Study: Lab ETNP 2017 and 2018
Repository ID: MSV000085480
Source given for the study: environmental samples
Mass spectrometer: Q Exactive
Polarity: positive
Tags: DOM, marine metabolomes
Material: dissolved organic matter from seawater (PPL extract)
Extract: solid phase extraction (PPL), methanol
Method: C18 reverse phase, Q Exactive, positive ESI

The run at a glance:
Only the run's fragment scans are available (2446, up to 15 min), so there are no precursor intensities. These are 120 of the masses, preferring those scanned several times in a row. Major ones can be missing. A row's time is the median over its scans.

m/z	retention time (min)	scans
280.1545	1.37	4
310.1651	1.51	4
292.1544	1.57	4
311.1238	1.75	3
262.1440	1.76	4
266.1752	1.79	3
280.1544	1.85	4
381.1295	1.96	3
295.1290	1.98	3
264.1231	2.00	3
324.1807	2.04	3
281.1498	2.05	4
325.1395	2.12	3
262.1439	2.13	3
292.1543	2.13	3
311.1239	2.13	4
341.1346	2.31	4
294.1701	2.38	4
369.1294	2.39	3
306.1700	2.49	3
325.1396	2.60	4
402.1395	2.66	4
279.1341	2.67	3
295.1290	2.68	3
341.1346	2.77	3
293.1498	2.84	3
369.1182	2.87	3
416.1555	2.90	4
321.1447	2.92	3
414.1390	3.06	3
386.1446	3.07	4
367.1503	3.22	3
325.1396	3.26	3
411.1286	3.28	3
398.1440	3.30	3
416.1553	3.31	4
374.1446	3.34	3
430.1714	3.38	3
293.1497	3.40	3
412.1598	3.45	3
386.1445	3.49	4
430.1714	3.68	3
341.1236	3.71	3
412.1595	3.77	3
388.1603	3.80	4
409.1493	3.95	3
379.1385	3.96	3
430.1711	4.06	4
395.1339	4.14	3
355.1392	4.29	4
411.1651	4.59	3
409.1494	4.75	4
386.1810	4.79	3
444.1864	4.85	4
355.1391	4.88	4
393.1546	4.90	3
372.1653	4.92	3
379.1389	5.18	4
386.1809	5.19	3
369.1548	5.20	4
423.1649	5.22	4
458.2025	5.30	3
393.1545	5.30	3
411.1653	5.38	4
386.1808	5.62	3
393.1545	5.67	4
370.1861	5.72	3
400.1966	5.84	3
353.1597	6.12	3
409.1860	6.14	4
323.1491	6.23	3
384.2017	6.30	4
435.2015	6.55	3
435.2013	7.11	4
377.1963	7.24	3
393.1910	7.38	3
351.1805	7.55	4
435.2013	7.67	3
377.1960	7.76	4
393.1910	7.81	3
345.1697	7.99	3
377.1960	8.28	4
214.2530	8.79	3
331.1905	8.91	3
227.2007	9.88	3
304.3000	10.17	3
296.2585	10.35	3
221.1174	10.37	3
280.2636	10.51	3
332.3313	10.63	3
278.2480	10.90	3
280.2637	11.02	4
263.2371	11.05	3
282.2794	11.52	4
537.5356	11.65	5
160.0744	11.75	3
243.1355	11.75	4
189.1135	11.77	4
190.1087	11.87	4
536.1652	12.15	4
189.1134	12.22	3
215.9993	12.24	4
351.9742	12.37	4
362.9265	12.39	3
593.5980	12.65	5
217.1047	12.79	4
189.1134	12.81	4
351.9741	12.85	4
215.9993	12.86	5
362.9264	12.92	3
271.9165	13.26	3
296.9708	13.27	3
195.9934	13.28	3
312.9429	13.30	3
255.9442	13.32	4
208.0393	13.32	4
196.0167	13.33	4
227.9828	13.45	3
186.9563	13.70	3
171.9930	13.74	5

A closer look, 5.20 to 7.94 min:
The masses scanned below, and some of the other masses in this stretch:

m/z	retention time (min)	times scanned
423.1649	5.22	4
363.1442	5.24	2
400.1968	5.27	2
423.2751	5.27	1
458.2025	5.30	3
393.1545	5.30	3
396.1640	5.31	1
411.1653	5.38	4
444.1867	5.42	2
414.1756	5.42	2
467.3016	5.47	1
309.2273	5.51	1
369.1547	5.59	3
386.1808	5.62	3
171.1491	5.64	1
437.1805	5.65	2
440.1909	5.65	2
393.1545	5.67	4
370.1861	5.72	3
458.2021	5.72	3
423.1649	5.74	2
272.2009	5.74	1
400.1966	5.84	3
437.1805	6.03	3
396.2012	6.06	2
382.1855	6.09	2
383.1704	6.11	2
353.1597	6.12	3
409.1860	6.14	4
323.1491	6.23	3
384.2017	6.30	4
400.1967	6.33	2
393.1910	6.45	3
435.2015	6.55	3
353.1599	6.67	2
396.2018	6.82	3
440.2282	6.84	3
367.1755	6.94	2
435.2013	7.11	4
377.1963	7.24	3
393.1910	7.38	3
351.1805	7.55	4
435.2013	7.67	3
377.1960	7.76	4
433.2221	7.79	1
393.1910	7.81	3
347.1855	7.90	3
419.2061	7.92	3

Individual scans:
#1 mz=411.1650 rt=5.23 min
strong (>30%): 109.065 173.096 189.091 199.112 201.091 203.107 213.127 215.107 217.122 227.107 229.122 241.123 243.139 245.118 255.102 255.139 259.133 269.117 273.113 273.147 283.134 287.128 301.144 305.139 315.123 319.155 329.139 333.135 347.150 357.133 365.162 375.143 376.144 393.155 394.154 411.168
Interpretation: Tentatively Bruceine D, CC1=CC(=O)C(O)C2(C)C1CC1OC(=O)C(O)C3(O)C4(C)OCC13C2C(O)C4O or a related isomer (C20H26O9, [M+H]+). (p = 0.70).
Fragment ions: m/z 411.168 C20H27O9+ precursor | m/z 393.155 C20H25O8+ (loss of H2O) | m/z 357.133 C20H21O6+ (loss of 3 H2O) | m/z 347.150 C19H23O6+ (loss of CH2O2 + H2O) | m/z 329.139 C19H21O5+ | m/z 319.155 C18H23O5+ (loss of C2H4O4) | m/z 315.123 C18H19O5+ | m/z 305.139 C17H21O5+ (loss of C3H6O4) | m/z 301.144 C18H21O4+ (loss of C2H6O5) | m/z 287.128 C17H19O4+ (loss of C3H8O5) | m/z 283.134 C18H19O3+ | m/z 273.113 C16H17O4+ (loss of C4H10O5) | m/z 269.117 C17H17O3+ | m/z 259.133 C16H19O3+ (loss of C4H8O6) | m/z 255.139 C17H19O2+ (loss of C3H8O7) | m/z 245.118 C15H17O3+ (loss of C5H10O6) | m/z 243.139 C16H19O2+ (loss of C4H8O7) | m/z 241.123 C16H17O2+ (loss of C4H10O7) | m/z 229.122 C15H17O2+ (loss of C5H10O7) | m/z 227.107 C15H15O2+ (loss of C5H12O7) | m/z 217.122 C14H17O2+ (loss of C6H10O7) | m/z 215.107 C14H15O2+ (loss of C6H12O7) | m/z 213.127 C15H17O+ (loss of C5H10O8) | m/z 203.107 C13H15O2+ | m/z 201.091 C13H13O2+ | m/z 199.112 C14H15O+ | m/z 189.091 C12H13O2+ | m/z 173.096 C12H13O+ | m/z 109.065 C7H9O+

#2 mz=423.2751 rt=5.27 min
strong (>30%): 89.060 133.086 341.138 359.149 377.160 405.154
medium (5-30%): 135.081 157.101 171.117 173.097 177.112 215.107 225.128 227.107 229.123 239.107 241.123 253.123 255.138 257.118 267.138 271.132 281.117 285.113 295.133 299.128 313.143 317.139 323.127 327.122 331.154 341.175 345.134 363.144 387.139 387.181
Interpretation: By mass alone: 171.117 C13H15+, 157.101 C12H13+, 135.081 C9H11O+, 133.086 C6H13O3+, 89.060 C4H9O2+. Often a marker: 133.086 (polyethylene glycol unit), 89.060 (polyethylene glycol unit); isomers are possible.

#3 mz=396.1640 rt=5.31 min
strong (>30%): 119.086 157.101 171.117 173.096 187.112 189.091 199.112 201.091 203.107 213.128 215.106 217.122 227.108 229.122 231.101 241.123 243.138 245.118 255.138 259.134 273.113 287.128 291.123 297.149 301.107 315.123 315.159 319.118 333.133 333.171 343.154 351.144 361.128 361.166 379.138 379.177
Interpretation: Reads as calcium adduct ion (CaC13H30N3O8+). (p = 0.59)

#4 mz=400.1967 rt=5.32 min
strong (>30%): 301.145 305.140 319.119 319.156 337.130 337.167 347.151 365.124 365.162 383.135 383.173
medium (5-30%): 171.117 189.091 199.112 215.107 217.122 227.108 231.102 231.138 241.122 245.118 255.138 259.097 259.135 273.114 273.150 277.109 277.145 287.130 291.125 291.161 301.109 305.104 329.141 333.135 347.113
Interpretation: The ion is C19H30NO8+. This scan alone may not settle the call.

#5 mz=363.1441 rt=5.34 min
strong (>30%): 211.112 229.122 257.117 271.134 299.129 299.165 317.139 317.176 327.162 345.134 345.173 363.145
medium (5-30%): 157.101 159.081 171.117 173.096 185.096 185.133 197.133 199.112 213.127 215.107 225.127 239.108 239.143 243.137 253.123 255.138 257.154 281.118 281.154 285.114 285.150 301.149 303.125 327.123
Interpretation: Likely formula C19H22O7 ([M+H]+, ion C19H23O7+). (p = 0.89).
Fragment ions: m/z 363.145 C19H23O7+ precursor | m/z 345.134 C19H21O6+ (loss of H2O) | m/z 327.123 C19H19O5+ (loss of 2 H2O) | m/z 317.139 C18H21O5+ (loss of CH2O2) | m/z 299.129 C18H19O4+ (loss of CH2O2 + H2O) | m/z 285.150 C18H21O3+ (loss of CH2O4) | m/z 281.118 C18H17O3+ | m/z 271.134 C17H19O3+ (loss of C2H4O4) | m/z 257.154 C17H21O2+ (loss of C2H2O5) | m/z 257.117 C16H17O3+ (loss of C3H6O4) | m/z 255.138 C17H19O2+ (loss of C2H4O5) | m/z 253.123 C17H17O2+ (loss of C2H6O5) | m/z 239.143 C17H19O+ (loss of C2H4O6) | m/z 239.108 C16H15O2+ (loss of C3H8O5) | m/z 229.122 C15H17O2+ (loss of C4H6O5) | m/z 225.127 C16H17O+ (loss of C3H6O6) | m/z 215.107 C14H15O2+ (loss of C5H8O5) | m/z 213.127 C15H17O+ (loss of C4H6O6) | m/z 211.112 C15H15O+ (loss of C4H8O6) | m/z 199.112 C14H15O+ (loss of C5H8O6) | m/z 197.133 C15H17+ (loss of C4H6O7) | m/z 185.133 C14H17+ (loss of C5H6O7) | m/z 185.096 C13H13O+ (loss of C6H10O6) | m/z 173.096 C12H13O+ (loss of C7H10O6) | m/z 171.117 C13H15+ (loss of C6H8O7) | m/z 159.081 C11H11O+ | m/z 157.101 C12H13+

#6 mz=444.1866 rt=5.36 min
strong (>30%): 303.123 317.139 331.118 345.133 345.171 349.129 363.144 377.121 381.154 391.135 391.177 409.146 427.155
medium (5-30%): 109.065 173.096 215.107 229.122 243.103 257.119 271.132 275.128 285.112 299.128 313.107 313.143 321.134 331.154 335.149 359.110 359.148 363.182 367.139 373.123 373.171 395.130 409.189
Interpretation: Likely formula C20H26O10 ([M+NH4]+, ion C20H30NO10+). (p = 0.96).
Fragment ions: m/z 381.154 C19H25O8+ (loss of CH5NO2) | m/z 367.139 C18H23O8+ (loss of C2H7NO2) | m/z 363.144 C19H23O7+ | m/z 349.129 C18H21O7+ | m/z 345.133 C19H21O6+ | m/z 335.149 C18H23O6+ (loss of C2H7NO4) | m/z 331.154 C19H23O5+ | m/z 331.118 C18H19O6+ | m/z 321.134 C17H21O6+ (loss of C3H9NO4) | m/z 317.139 C18H21O5+ | m/z 313.143 C19H21O4+ | m/z 313.107 C18H17O5+ | m/z 303.123 C17H19O5+ | m/z 299.128 C18H19O4+ | m/z 285.112 C17H17O4+ | m/z 275.128 C16H19O4+ (loss of C4H11NO6) | m/z 243.103 C15H15O3+ | m/z 229.122 C15H17O2+ | m/z 215.107 C14H15O2+ | m/z 173.096 C12H13O+ | m/z 109.065 C7H9O+

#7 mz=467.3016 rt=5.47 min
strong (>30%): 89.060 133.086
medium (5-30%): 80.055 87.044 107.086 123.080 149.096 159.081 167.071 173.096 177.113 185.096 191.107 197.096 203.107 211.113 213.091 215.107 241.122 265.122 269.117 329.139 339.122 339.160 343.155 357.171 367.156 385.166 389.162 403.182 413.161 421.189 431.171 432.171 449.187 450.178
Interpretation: By mass alone: 167.071 C9H11O3+, 149.096 C10H13O+, 133.086 C6H13O3+, 123.080 C8H11O+, 107.086 C8H11+, 89.060 C4H9O2+, 87.044 C4H7O2+. Often a marker: 133.086 (polyethylene glycol unit), 89.060 (polyethylene glycol unit); isomers are possible.

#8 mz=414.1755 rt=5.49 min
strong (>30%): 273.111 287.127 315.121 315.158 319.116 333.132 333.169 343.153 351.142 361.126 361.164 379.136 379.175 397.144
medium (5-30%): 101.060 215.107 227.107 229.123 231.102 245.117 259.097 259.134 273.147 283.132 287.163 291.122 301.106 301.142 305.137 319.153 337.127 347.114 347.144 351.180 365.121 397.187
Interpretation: The ion is C19H28NO9+. This scan alone may not settle the call.

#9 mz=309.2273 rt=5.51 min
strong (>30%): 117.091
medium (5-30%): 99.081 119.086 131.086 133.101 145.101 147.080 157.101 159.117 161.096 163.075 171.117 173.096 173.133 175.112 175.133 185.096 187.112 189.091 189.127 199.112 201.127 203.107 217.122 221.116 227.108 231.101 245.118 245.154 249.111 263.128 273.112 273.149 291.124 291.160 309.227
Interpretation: Likely formula C15H32O6 ([M+H]+, ion C15H33O6+). Some main peaks are unassigned, so the spectrum may be mixed.

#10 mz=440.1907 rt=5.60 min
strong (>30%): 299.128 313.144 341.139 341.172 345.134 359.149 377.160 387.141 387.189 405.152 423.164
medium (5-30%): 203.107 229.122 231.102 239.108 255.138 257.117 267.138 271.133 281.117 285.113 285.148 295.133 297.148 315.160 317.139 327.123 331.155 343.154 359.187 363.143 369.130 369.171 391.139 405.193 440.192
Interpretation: The ion is C21H30NO9+. (p = 1.00).
Fragment ions: m/z 440.192 C21H30NO9+ precursor | m/z 391.139 C20H23O8+ | m/z 387.189 C18H29NO8+• | m/z 377.160 C20H25O7+ (loss of CH5NO2) | m/z 363.143 C19H23O7+ (loss of C2H7NO2) | m/z 359.149 C20H23O6+ | m/z 345.134 C19H21O6+ | m/z 343.154 C20H23O5+ | m/z 341.139 C20H21O5+ | m/z 331.155 C19H23O5+ (loss of C2H7NO4) | m/z 327.123 C19H19O5+ | m/z 317.139 C18H21O5+ (loss of C3H9NO4) | m/z 315.160 C19H23O4+ (loss of C2H7NO5) | m/z 313.144 C19H21O4+ | m/z 299.128 C18H19O4+ | m/z 297.148 C19H21O3+ | m/z 295.133 C19H19O3+ | m/z 285.148 C18H21O3+ (loss of C3H9NO6) | m/z 281.117 C18H17O3+ | m/z 271.133 C17H19O3+ (loss of C4H11NO6) | m/z 267.138 C18H19O2+ | m/z 257.117 C16H17O3+ (loss of C5H13NO6) | m/z 255.138 C17H19O2+ (loss of C4H11NO7) | m/z 231.102 C14H15O3+ | m/z 229.122 C15H17O2+ | m/z 203.107 C13H15O2+

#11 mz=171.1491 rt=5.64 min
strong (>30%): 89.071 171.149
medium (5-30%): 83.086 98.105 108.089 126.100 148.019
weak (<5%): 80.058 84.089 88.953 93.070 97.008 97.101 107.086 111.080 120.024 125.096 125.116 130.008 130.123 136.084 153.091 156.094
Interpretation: Likely formula C9H18N2O ([M+H]+, ion C9H19N2O+). This scan alone may not settle the call. (p = 0.85).
Fragment ions: m/z 171.149 C9H19N2O+ precursor | m/z 125.096 C8H13O+ (loss of CH6N2) | m/z 111.080 C7H11O+ (loss of C2H8N2) | m/z 89.071 C3H9N2O+ (loss of C6H10) | m/z 83.086 C6H11+ (loss of C3H8N2O)

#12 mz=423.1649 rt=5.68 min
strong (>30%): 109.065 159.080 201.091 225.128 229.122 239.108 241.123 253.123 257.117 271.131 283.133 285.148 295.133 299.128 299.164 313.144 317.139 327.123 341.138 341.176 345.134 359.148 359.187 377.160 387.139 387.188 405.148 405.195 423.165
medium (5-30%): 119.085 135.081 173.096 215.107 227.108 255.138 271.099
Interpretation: The ion is C21H27O9+. (p = 1.00). Likely class: Prenol lipids.
Fragment ions: m/z 423.165 C21H27O9+ precursor | m/z 377.160 C20H25O7+ (loss of CH2O2) | m/z 345.134 C19H21O6+ (loss of C2H6O3) | m/z 341.138 C20H21O5+ | m/z 327.123 C19H19O5+ | m/z 317.139 C18H21O5+ (loss of C3H6O4) | m/z 313.144 C19H21O4+ (loss of C2H6O5) | m/z 299.164 C19H23O3+ (loss of C2H4O6) | m/z 299.128 C18H19O4+ (loss of C3H8O5) | m/z 295.133 C19H19O3+ | m/z 285.148 C18H21O3+ (loss of C3H6O6) | m/z 283.133 C18H19O3+ (loss of C3H8O6) | m/z 257.117 C16H17O3+ (loss of C5H10O6) | m/z 255.138 C17H19O2+ (loss of C4H8O7) | m/z 253.123 C17H17O2+ (loss of C4H10O7) | m/z 241.123 C16H17O2+ (loss of C5H10O7) | m/z 239.108 C16H15O2+ (loss of C5H12O7) | m/z 229.122 C15H17O2+ (loss of C6H10O7) | m/z 227.108 C15H15O2+ (loss of C6H12O7) | m/z 225.128 C16H17O+ (loss of C5H10O8) | m/z 215.107 C14H15O2+ | m/z 201.091 C13H13O2+ | m/z 173.096 C12H13O+ | m/z 159.080 C11H11O+ | m/z 135.081 C9H11O+ | m/z 119.085 C9H11+ | m/z 109.065 C7H9O+

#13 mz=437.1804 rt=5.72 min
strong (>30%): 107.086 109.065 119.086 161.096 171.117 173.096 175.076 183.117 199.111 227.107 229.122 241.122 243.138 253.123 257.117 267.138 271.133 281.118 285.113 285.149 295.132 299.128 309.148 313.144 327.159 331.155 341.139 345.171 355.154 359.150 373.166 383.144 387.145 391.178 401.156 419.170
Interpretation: Likely formula C22H28O9 ([M+H]+, ion C22H29O9+). (p = 0.86).
Fragment ions: m/z 419.170 C22H27O8+ (loss of H2O) | m/z 387.145 C21H23O7+ | m/z 373.166 C21H25O6+ (loss of CH2O2 + H2O) | m/z 359.150 C20H23O6+ (loss of C2H6O3) | m/z 355.154 C21H23O5+ | m/z 345.171 C20H25O5+ (loss of C2H4O4) | m/z 341.139 C20H21O5+ | m/z 331.155 C19H23O5+ (loss of C3H6O4) | m/z 327.159 C20H23O4+ (loss of C2H6O5) | m/z 313.144 C19H21O4+ (loss of C3H8O5) | m/z 309.148 C20H21O3+ | m/z 299.128 C18H19O4+ (loss of C4H10O5) | m/z 295.132 C19H19O3+ | m/z 285.149 C18H21O3+ (loss of C4H8O6) | m/z 285.113 C17H17O4+ (loss of C5H12O5) | m/z 271.133 C17H19O3+ (loss of C5H10O6) | m/z 267.138 C18H19O2+ (loss of C4H10O7) | m/z 257.117 C16H17O3+ (loss of C6H12O6) | m/z 253.123 C17H17O2+ (loss of C5H12O7) | m/z 243.138 C16H19O2+ (loss of C6H10O7) | m/z 241.122 C16H17O2+ (loss of C6H12O7) | m/z 229.122 C15H17O2+ | m/z 227.107 C15H15O2+ | m/z 199.111 C14H15O+ | m/z 183.117 C14H15+ | m/z 175.076 C11H11O2+ | m/z 173.096 C12H13O+ | m/z 171.117 C13H15+ | m/z 161.096 C11H13O+ | m/z 119.086 C9H11+ | m/z 109.065 C7H9O+ | m/z 107.086 C8H11+

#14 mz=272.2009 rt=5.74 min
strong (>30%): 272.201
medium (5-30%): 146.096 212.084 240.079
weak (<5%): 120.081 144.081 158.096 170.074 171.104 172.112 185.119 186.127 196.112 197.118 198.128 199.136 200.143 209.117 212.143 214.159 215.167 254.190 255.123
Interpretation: Best ion formula, uncertain: C18H26NO+. (p = 0.89).
Fragment ions: m/z 272.201 C18H26NO+ precursor | m/z 254.190 C18H24N+ (loss of H2O) | m/z 215.167 C15H21N+• | m/z 214.159 C15H20N+ (loss of C3H6O) | m/z 212.143 C15H18N+ (loss of C3H8O) | m/z 200.143 C14H18N+ (loss of C4H8O) | m/z 198.128 C14H16N+ (loss of C4H10O) | m/z 186.127 C13H16N+ (loss of C5H10O) | m/z 172.112 C12H14N+ (loss of C6H12O) | m/z 171.104 C12H13N+• | m/z 146.096 C10H12N+ (loss of C8H14O) | m/z 144.081 C10H10N+ (loss of C8H16O) | m/z 120.081 C8H10N+ (loss of C10H16O)

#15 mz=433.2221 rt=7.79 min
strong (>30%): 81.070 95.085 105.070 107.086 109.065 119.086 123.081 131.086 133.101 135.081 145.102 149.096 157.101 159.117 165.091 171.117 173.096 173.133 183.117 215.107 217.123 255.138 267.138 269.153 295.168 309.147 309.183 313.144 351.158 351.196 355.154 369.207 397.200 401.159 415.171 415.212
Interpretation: Likely formula C24H32O7 ([M+H]+, ion C24H33O7+). (p = 0.83).
Possible structures for C24H32O7 [M+H]+ (probability): Atranone T, CC1=CCC2=C(C(C)C)C(O)C(=O)OC2(C)CCC(C)=C2OC(=O)C3C2C1OC3(C)O 18% | Atranone F, CC(=O)OC1C(C)=CCC2C(C(C)C)=CC(=O)OC2(C)CCC(C)=C2OC(=O)CC21O 4% | Chrolactomycin, C=C1C(=O)C2(OC)C(=O)OC34CC(C)C(C(=O)O)=CC3CCCC(C)CC(C)C1OC24 4% | something else 74%
Fragment ions: m/z 415.212 C24H31O6+ (loss of H2O) | m/z 397.200 C24H29O5+ (loss of 2 H2O) | m/z 369.207 C23H29O4+ (loss of CH2O2 + H2O) | m/z 355.154 C21H23O5+ | m/z 351.196 C23H27O3+ | m/z 313.144 C19H21O4+ (loss of C5H12O3) | m/z 269.153 C18H21O2+ (loss of C6H12O5) | m/z 267.138 C18H19O2+ (loss of C6H14O5) | m/z 255.138 C17H19O2+ (loss of C7H14O5) | m/z 217.123 C14H17O2+ | m/z 215.107 C14H15O2+ | m/z 183.117 C14H15+ | m/z 173.133 C13H17+ | m/z 173.096 C12H13O+ | m/z 171.117 C13H15+ | m/z 165.091 C10H13O2+ | m/z 159.117 C12H15+ | m/z 157.101 C12H13+ | m/z 149.096 C10H13O+ | m/z 145.102 C11H13+ | m/z 135.081 C9H11O+ | m/z 133.101 C10H13+ | m/z 131.086 C10H11+ | m/z 123.081 C8H11O+ | m/z 119.086 C9H11+ | m/z 109.065 C7H9O+ | m/z 107.086 C8H11+ | m/z 105.070 C8H9+ | m/z 95.085 C7H11+ | m/z 81.070 C6H9+

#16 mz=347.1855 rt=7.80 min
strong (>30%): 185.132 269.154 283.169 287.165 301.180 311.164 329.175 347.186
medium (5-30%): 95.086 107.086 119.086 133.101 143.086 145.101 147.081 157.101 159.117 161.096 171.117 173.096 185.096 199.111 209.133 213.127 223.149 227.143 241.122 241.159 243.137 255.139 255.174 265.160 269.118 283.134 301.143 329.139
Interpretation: The ion is C20H27O5+. (p = 1.00).
Fragment ions: m/z 347.186 C20H27O5+ precursor | m/z 329.175 C20H25O4+ (loss of H2O) | m/z 311.164 C20H23O3+ (loss of 2 H2O) | m/z 301.180 C19H25O3+ (loss of CH2O2) | m/z 301.143 C18H21O4+ (loss of C2H6O) | m/z 287.165 C18H23O3+ (loss of C2H4O2) | m/z 283.169 C19H23O2+ (loss of CH2O2 + H2O) | m/z 283.134 C18H19O3+ | m/z 269.154 C18H21O2+ (loss of C2H6O3) | m/z 269.118 C17H17O3+ | m/z 265.160 C19H21O+ | m/z 255.174 C18H23O+ (loss of C2H4O4) | m/z 255.139 C17H19O2+ (loss of C3H8O3) | m/z 243.137 C16H19O2+ (loss of C4H8O3) | m/z 241.159 C17H21O+ (loss of C3H6O4) | m/z 241.122 C16H17O2+ (loss of C4H10O3) | m/z 227.143 C16H19O+ (loss of C4H8O4) | m/z 223.149 C17H19+ (loss of C3H8O5) | m/z 213.127 C15H17O+ (loss of C5H10O4) | m/z 209.133 C16H17+ (loss of C4H10O5) | m/z 185.132 C14H17+ (loss of C6H10O5) | m/z 185.096 C13H13O+ (loss of C7H14O4) | m/z 173.096 C12H13O+ (loss of C8H14O4) | m/z 171.117 C13H15+ (loss of C7H12O5) | m/z 161.096 C11H13O+ (loss of C9H14O4) | m/z 159.117 C12H15+ (loss of C8H12O5) | m/z 157.101 C12H13+ (loss of C8H14O5) | m/z 147.081 C10H11O+ | m/z 145.101 C11H13+ | m/z 143.086 C11H11+ | m/z 133.101 C10H13+ | m/z 119.086 C9H11+ | m/z 107.086 C8H11+ | m/z 95.086 C7H11+

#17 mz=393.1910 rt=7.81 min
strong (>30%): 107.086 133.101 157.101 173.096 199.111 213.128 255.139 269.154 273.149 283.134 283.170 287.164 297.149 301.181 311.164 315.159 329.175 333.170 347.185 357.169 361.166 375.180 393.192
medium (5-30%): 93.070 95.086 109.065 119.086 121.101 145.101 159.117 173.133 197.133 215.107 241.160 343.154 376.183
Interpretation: Likely formula C21H28O7 ([M+H]+, ion C21H29O7+). (p = 0.86).
Fragment ions: m/z 393.192 C21H29O7+ precursor | m/z 375.180 C21H27O6+ (loss of H2O) | m/z 361.166 C20H25O6+ (loss of CH4O) | m/z 357.169 C21H25O5+ (loss of 2 H2O) | m/z 347.185 C20H27O5+ (loss of CH2O2) | m/z 343.154 C20H23O5+ | m/z 333.170 C19H25O5+ (loss of C2H4O2) | m/z 329.175 C20H25O4+ (loss of CH2O2 + H2O) | m/z 315.159 C19H23O4+ (loss of C2H6O3) | m/z 311.164 C20H23O3+ | m/z 301.181 C19H25O3+ (loss of C2H4O4) | m/z 297.149 C19H21O3+ | m/z 287.164 C18H23O3+ (loss of C3H6O4) | m/z 283.170 C19H23O2+ (loss of C2H6O5) | m/z 283.134 C18H19O3+ | m/z 273.149 C17H21O3+ (loss of C4H8O4) | m/z 269.154 C18H21O2+ (loss of C3H8O5) | m/z 255.139 C17H19O2+ (loss of C4H10O5) | m/z 241.160 C17H21O+ (loss of C4H8O6) | m/z 215.107 C14H15O2+ (loss of C7H14O5) | m/z 213.128 C15H17O+ (loss of C6H12O6) | m/z 199.111 C14H15O+ (loss of C7H14O6) | m/z 197.133 C15H17+ (loss of C6H12O7) | m/z 173.133 C13H17+ | m/z 173.096 C12H13O+ | m/z 159.117 C12H15+ | m/z 157.101 C12H13+ | m/z 145.101 C11H13+ | m/z 133.101 C10H13+ | m/z 121.101 C9H13+ | m/z 119.086 C9H11+ | m/z 109.065 C7H9O+ | m/z 107.086 C8H11+ | m/z 95.086 C7H11+ | m/z 93.070 C7H9+

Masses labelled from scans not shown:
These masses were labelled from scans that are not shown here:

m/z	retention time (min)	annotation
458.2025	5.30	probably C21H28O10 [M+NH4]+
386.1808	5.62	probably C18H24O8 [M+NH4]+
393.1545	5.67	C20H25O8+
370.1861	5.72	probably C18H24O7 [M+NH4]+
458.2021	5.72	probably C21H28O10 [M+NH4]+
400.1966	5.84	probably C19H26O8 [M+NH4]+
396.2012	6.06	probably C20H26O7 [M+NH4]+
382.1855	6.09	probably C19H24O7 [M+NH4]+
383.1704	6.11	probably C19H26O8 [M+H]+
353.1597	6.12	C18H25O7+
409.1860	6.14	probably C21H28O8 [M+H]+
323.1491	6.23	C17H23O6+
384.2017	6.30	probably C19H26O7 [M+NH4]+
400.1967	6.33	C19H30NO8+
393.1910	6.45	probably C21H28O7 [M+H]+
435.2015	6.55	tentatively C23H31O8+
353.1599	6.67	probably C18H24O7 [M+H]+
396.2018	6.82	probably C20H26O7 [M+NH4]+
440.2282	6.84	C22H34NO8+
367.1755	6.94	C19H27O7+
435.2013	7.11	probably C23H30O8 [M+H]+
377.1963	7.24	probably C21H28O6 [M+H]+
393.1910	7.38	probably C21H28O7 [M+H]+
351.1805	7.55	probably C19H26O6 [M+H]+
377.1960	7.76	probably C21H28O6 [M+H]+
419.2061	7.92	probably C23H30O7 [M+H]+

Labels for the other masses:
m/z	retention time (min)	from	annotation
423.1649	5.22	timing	probably [M+H-H2O]+ of the molecule that gives 458.2025 (C21H28O10)
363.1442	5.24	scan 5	probably C19H22O7 [M+H]+
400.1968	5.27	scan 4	probably C19H30NO8+
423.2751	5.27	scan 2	unlabelled
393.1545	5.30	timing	probably [M+H-H2O]+ of the molecule that gives 411.1653 (tentatively Bruceine D or an isomer)
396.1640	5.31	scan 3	probably a calcium adduct ion
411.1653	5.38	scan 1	tentatively Bruceine D or an isomer, C20H26O9 [M+H]+
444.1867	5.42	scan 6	probably C20H26O10 [M+NH4]+
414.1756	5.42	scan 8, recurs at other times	probably C19H28NO9+ (perhaps background, or a peak's tail)
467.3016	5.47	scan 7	unlabelled
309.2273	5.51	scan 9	probably C15H32O6 [M+H]+ (the spectrum may be mixed)
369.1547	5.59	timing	probably [M+H]+ of the molecule that gives 386.1808 (C18H24O8)
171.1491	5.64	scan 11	probably C9H18N2O [M+H]+
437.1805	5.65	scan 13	probably C22H28O9 [M+H]+
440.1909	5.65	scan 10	C21H30NO9+
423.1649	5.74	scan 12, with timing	probably [M+H-H2O]+ of the molecule that gives 458.2021 (C21H28O10)
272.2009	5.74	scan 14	tentatively C18H26NO+
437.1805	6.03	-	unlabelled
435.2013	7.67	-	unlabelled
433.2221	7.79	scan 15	probably C24H32O7 [M+H]+
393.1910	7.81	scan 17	probably C21H28O7 [M+H]+
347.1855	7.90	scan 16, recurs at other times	C20H27O5+ (perhaps background, or a peak's tail)

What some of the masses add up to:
- At 5.30 min, 2 masses probably come from one molecule, C21H28O10: 458.2025 [M+NH4]+ and 423.1649 [M+H-H2O]+.
- At 5.38 min, 2 masses probably come from one molecule, tentatively Bruceine D or an isomer (C20H26O9): 411.1653 [M+H]+ and 393.1545 [M+H-H2O]+.
- At 5.62 min, 2 masses probably come from one molecule, C18H24O8: 386.1808 [M+NH4]+ and 369.1547 [M+H]+.
- At 5.72 min, 2 masses probably come from one molecule, C21H28O10: 458.2021 [M+NH4]+ and 423.1649 [M+H-H2O]+.